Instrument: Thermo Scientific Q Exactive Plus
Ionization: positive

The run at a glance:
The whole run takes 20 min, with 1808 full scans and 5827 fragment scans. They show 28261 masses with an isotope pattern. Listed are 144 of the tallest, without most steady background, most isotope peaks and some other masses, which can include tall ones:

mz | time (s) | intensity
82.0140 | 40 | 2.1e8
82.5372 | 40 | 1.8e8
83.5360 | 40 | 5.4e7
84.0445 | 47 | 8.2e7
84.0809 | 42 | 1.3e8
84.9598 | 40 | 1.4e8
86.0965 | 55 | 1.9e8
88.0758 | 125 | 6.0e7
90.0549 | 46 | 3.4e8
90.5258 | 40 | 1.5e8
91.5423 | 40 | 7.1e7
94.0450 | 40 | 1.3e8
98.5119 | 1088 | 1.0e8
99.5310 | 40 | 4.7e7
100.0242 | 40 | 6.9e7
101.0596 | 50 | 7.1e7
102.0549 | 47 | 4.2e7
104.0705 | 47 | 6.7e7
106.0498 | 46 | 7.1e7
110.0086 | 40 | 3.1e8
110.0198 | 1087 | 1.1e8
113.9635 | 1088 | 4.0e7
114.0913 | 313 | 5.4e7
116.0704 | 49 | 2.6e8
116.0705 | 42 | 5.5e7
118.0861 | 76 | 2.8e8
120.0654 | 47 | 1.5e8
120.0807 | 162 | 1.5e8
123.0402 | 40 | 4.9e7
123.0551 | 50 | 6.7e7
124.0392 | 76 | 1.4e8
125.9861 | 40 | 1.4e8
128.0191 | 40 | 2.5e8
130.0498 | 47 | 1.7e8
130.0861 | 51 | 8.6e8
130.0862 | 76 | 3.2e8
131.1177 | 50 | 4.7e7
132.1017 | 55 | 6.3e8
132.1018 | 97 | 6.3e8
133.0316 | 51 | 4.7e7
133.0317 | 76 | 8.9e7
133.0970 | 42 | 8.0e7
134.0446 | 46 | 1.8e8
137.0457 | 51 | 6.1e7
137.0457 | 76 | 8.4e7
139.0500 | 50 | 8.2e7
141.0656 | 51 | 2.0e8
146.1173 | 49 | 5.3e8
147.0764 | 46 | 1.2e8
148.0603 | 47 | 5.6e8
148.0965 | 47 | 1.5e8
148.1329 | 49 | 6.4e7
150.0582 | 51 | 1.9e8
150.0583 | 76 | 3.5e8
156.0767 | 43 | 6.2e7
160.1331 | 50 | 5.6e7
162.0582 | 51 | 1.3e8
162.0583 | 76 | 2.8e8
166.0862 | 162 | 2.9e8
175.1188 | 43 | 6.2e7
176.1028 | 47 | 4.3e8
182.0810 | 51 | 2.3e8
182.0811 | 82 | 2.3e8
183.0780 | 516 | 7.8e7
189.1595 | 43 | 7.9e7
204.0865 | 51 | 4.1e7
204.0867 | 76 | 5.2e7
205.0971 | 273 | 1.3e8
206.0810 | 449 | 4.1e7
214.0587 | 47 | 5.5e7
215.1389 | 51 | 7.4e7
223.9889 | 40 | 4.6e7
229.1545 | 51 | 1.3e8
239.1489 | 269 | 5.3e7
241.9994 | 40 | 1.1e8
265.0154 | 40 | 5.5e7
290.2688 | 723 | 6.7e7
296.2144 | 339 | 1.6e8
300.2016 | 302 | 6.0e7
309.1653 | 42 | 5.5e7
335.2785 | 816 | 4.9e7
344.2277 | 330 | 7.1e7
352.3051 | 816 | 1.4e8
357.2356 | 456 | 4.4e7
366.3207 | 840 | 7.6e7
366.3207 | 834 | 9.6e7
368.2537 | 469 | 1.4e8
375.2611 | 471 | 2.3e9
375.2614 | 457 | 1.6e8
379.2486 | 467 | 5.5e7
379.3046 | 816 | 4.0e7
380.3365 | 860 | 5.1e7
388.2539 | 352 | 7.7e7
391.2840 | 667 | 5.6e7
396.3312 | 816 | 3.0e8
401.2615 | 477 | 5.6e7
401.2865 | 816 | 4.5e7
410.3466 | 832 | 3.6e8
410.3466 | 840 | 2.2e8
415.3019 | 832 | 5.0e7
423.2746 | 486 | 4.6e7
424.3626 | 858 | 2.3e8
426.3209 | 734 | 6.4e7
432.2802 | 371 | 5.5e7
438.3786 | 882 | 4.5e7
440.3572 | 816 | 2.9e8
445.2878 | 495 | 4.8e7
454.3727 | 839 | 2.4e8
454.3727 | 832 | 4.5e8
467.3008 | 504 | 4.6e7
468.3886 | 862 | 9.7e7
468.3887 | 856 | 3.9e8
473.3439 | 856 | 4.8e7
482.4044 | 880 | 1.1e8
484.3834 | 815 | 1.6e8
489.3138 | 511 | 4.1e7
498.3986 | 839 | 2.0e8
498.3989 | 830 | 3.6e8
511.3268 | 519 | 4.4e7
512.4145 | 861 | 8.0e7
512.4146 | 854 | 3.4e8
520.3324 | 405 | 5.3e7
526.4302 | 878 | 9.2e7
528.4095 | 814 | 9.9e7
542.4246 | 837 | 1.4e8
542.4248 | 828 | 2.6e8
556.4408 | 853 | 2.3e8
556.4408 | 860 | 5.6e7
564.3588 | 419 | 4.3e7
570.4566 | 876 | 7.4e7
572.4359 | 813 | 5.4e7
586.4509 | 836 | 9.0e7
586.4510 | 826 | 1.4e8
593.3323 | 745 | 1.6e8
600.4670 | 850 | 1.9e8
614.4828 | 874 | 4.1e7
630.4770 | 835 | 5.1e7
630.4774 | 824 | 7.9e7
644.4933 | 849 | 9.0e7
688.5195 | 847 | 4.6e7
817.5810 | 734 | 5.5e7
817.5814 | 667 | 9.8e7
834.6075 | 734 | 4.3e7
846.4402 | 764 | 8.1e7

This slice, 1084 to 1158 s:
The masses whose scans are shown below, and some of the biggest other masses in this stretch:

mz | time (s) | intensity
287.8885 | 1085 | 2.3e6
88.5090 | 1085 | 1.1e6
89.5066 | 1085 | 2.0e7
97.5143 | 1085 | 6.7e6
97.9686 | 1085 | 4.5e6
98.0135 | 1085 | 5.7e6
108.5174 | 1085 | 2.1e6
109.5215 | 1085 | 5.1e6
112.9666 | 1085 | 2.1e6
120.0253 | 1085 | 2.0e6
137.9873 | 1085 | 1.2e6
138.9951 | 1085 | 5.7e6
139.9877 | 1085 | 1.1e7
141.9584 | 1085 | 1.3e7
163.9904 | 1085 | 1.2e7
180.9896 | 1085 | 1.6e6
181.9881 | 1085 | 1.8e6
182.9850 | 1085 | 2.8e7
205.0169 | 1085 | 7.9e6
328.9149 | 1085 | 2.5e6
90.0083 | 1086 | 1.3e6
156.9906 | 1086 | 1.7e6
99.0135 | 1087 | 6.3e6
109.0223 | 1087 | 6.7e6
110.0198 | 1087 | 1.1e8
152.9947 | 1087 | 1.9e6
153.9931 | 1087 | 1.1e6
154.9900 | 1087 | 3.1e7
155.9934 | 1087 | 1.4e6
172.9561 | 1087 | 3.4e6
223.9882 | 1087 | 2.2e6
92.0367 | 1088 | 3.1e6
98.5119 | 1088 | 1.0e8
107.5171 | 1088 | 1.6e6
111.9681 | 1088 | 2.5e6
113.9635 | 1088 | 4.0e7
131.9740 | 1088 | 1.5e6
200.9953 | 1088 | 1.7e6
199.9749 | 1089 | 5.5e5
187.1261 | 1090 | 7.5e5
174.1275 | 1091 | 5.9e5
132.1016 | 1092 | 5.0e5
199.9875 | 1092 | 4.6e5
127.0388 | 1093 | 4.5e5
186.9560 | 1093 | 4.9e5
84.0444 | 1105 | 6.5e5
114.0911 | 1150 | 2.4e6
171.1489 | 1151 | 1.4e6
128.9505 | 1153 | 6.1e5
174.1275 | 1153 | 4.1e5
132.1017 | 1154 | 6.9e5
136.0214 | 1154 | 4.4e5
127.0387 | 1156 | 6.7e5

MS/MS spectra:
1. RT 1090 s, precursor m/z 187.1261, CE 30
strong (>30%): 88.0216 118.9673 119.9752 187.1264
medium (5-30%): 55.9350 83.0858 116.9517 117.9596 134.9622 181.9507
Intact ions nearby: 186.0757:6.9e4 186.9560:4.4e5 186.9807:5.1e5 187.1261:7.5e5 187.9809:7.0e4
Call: Reads as inorganic or metal-containing ion. (p = 0.80) The spectrum may be mixed.

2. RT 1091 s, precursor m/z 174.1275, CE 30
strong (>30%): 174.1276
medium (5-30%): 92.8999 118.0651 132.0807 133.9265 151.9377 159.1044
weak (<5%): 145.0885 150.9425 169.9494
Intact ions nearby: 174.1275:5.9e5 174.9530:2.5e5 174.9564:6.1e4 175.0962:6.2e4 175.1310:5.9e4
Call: Ion formula C12H16N+; adduct and structure open.

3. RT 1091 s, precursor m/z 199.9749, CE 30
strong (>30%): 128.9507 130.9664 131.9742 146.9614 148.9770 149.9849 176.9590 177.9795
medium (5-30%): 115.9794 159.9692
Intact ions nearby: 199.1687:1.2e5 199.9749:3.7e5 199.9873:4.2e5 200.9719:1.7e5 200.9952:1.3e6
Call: Reads as inorganic or metal-containing ion. (p = 0.80) The spectrum may be mixed.

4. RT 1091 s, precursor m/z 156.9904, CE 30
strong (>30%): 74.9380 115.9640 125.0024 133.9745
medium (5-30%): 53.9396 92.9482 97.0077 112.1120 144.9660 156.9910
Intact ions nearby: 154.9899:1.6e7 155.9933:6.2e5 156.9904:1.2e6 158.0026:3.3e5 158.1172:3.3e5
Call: Reads as inorganic or metal-containing ion. This scan alone may not settle the call. (p = 0.78)

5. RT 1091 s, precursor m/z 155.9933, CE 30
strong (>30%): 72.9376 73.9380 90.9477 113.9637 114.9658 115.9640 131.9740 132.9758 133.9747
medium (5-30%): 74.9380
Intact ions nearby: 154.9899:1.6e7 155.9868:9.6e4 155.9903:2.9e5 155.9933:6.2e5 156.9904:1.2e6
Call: Reads as inorganic or metal-containing ion. (p = 0.80)

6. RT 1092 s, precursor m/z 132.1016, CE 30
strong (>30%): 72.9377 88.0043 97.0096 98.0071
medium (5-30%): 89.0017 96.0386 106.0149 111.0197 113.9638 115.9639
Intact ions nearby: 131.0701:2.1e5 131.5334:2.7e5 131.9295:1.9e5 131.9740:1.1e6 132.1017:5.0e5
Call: Ion formula C6H14NO2+; adduct and structure open. This scan alone may not settle the call. Some main peaks are unassigned, so the spectrum may be mixed. The spectrum may be mixed.

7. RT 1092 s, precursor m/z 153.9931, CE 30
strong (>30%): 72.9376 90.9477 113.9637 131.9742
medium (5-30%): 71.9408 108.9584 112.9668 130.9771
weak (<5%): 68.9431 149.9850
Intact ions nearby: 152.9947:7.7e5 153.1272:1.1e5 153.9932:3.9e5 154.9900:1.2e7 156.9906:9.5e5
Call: Reads as inorganic or metal-containing ion. (p = 0.80)

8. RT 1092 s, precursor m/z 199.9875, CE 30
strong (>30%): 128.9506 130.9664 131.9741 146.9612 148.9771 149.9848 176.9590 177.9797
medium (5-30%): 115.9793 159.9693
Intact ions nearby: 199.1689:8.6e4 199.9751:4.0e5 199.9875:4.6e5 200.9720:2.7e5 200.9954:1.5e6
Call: Reads as inorganic or metal-containing ion. (p = 0.80) The spectrum may be mixed.

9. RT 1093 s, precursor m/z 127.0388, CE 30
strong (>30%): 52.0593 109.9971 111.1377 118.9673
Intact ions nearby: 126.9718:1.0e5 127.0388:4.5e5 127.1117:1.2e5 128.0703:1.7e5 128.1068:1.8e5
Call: Ion formula probably C6H7O3+. Some main peaks are unassigned, so the spectrum may be mixed.

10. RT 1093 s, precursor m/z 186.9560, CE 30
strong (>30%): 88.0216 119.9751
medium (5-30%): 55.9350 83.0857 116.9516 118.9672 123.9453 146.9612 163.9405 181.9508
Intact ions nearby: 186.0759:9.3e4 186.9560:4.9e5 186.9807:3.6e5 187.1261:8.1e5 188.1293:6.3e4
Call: Reads as inorganic or metal-containing ion. (p = 0.80) The spectrum may be mixed.

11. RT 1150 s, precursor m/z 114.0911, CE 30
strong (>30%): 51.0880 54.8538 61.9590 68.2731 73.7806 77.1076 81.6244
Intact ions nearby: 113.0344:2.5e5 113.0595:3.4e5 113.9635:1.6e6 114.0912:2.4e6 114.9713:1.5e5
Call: Ion formula probably C6H12NO+. This scan alone may not settle the call. Some main peaks are unassigned, so the spectrum may be mixed.

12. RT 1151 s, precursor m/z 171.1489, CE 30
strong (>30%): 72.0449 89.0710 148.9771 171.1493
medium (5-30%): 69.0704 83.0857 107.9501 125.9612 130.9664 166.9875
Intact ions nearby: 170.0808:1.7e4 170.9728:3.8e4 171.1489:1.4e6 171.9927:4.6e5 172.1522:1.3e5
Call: Likely formula C9H18N2O ([M+H]+, ion C9H19N2O+). (p = 0.87).
Ranked candidates for C9H18N2O [M+H]+:
- 3-Cyclohexyl-1,1-dimethylurea, CN(C)C(=O)NC1CCCCC1 (0.49)
- none of these (0.51)
Peaks:
- 171.1493 C9H19N2O+ (precursor)
- 89.0710 C3H9N2O+
- 83.0857 C6H11+
- 72.0449 C3H6NO+
- 69.0704 C5H9+

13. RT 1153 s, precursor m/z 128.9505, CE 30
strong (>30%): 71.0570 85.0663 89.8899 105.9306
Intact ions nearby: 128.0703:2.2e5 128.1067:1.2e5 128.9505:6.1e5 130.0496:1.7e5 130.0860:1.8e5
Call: Ion formula probably C2H3Cl2O2+. Some main peaks are unassigned, so the spectrum may be mixed.

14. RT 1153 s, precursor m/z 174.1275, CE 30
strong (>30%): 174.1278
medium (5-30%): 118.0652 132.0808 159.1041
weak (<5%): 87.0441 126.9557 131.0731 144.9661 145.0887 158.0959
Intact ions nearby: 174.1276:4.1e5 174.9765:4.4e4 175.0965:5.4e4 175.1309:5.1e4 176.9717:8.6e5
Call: [M+H]+ of C12H15N; a weak lead is 2,2,4-Trimethyl-1,2-dihydroquinoline, CC1=CC(C)(C)Nc2ccccc21 or something close to it. (p = 0.70). Class: Quinolines and derivatives.
Ranked candidates for C12H15N [M+H]+:
- 2,2,4-Trimethyl-1,2-dihydroquinoline, CC1=CC(C)(C)Nc2ccccc21 (0.42)
- none of these (0.58)
Peaks:
- 174.1278 C12H16N+ (precursor)
- 159.1041 C11H13N+•
- 158.0959 C11H12N+
- 145.0887 C10H11N+•
- 132.0808 C9H10N+
- 131.0731 C9H9N+•
- 118.0652 C8H8N+

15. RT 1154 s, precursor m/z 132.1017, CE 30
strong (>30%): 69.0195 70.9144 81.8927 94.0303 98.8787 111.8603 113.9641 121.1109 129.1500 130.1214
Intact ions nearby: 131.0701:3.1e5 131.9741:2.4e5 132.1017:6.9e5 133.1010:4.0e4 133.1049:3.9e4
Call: Ion formula probably C6H14NO2+. Some main peaks are unassigned, so the spectrum may be mixed.

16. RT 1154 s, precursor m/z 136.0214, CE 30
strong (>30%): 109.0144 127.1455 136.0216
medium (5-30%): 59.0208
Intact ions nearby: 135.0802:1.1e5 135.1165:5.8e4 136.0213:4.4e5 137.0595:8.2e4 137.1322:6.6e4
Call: Ion formula probably C7H6NS+.

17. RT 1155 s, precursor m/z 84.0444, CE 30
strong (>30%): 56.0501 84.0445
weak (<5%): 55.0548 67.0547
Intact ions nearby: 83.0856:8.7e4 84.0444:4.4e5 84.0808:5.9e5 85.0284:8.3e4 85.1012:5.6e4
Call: Likely formula C4H5NO ([M+H]+, ion C4H6NO+). (p = 0.80) The spectrum may be mixed.
Peaks:
- 84.0445 C4H6NO+ (precursor)
- 56.0501 C3H6N+

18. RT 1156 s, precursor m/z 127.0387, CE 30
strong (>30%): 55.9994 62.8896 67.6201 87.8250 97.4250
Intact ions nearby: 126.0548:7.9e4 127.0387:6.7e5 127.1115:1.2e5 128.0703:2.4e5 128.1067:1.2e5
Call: Ion formula probably C6H7O3+. Another ion of the same compound would help confirm this. Some main peaks are unassigned, so the spectrum may be mixed.

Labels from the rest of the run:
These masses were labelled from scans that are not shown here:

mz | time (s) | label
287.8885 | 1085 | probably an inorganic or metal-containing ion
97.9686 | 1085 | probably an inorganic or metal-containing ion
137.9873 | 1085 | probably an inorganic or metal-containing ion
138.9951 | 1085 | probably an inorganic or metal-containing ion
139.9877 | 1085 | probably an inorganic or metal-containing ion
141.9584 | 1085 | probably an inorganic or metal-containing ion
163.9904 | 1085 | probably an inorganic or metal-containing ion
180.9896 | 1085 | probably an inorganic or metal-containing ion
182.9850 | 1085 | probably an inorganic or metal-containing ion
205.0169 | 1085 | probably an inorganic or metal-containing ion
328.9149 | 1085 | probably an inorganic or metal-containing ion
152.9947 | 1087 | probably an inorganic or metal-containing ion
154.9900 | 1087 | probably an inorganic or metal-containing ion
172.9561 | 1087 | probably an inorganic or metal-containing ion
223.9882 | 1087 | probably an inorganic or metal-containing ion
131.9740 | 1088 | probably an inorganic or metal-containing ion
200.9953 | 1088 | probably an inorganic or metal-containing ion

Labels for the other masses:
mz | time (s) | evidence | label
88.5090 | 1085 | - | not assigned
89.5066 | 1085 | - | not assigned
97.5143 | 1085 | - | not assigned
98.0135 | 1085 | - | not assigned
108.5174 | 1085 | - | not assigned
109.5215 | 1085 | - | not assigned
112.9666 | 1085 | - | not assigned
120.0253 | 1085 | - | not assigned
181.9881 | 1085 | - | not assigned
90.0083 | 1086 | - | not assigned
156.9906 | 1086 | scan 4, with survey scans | probably an isotope peak of 154.9900
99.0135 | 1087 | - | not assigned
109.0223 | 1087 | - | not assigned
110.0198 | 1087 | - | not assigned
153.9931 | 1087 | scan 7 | probably an inorganic or metal-containing ion
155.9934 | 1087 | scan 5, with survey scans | probably an isotope peak of 154.9900
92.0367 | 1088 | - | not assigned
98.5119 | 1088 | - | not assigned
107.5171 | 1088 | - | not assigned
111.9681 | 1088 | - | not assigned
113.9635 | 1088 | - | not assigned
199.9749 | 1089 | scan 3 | probably an inorganic or metal-containing ion
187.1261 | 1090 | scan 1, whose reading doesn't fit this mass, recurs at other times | not assigned (perhaps background, or a peak's tail)
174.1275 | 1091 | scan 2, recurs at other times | probably C12H16N+ (perhaps background, or a peak's tail)
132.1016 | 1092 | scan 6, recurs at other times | probably C6H14NO2+ (the spectrum may be mixed) (perhaps background, or a peak's tail)
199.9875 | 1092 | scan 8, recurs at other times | probably an inorganic or metal-containing ion (perhaps background, or a peak's tail)
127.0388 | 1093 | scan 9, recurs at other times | tentatively C6H7O3+ (the spectrum may be mixed) (perhaps background, or a peak's tail)
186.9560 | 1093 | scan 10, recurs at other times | probably an inorganic or metal-containing ion (perhaps background, or a peak's tail)
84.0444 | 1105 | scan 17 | probably C4H5NO [M+H]+ (the spectrum may be mixed)
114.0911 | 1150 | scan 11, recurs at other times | tentatively C6H12NO+ (the spectrum may be mixed) (perhaps background, or a peak's tail)
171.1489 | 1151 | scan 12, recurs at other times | probably C9H18N2O [M+H]+ (perhaps background, or a peak's tail)
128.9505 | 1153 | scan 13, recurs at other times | tentatively C2H3Cl2O2+ (the spectrum may be mixed) (perhaps background, or a peak's tail)
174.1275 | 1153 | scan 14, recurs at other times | tentatively 2,2,4-Trimethyl-1,2-dihydroquinoline or an isomer, C12H15N [M+H]+, usually a lab contaminant (perhaps background, or a peak's tail)
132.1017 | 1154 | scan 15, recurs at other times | tentatively C6H14NO2+ (the spectrum may be mixed) (perhaps background, or a peak's tail)
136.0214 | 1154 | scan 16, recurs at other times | tentatively C7H6NS+ (perhaps background, or a peak's tail)
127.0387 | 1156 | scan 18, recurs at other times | tentatively C6H7O3+ (the spectrum may be mixed) (perhaps background, or a peak's tail)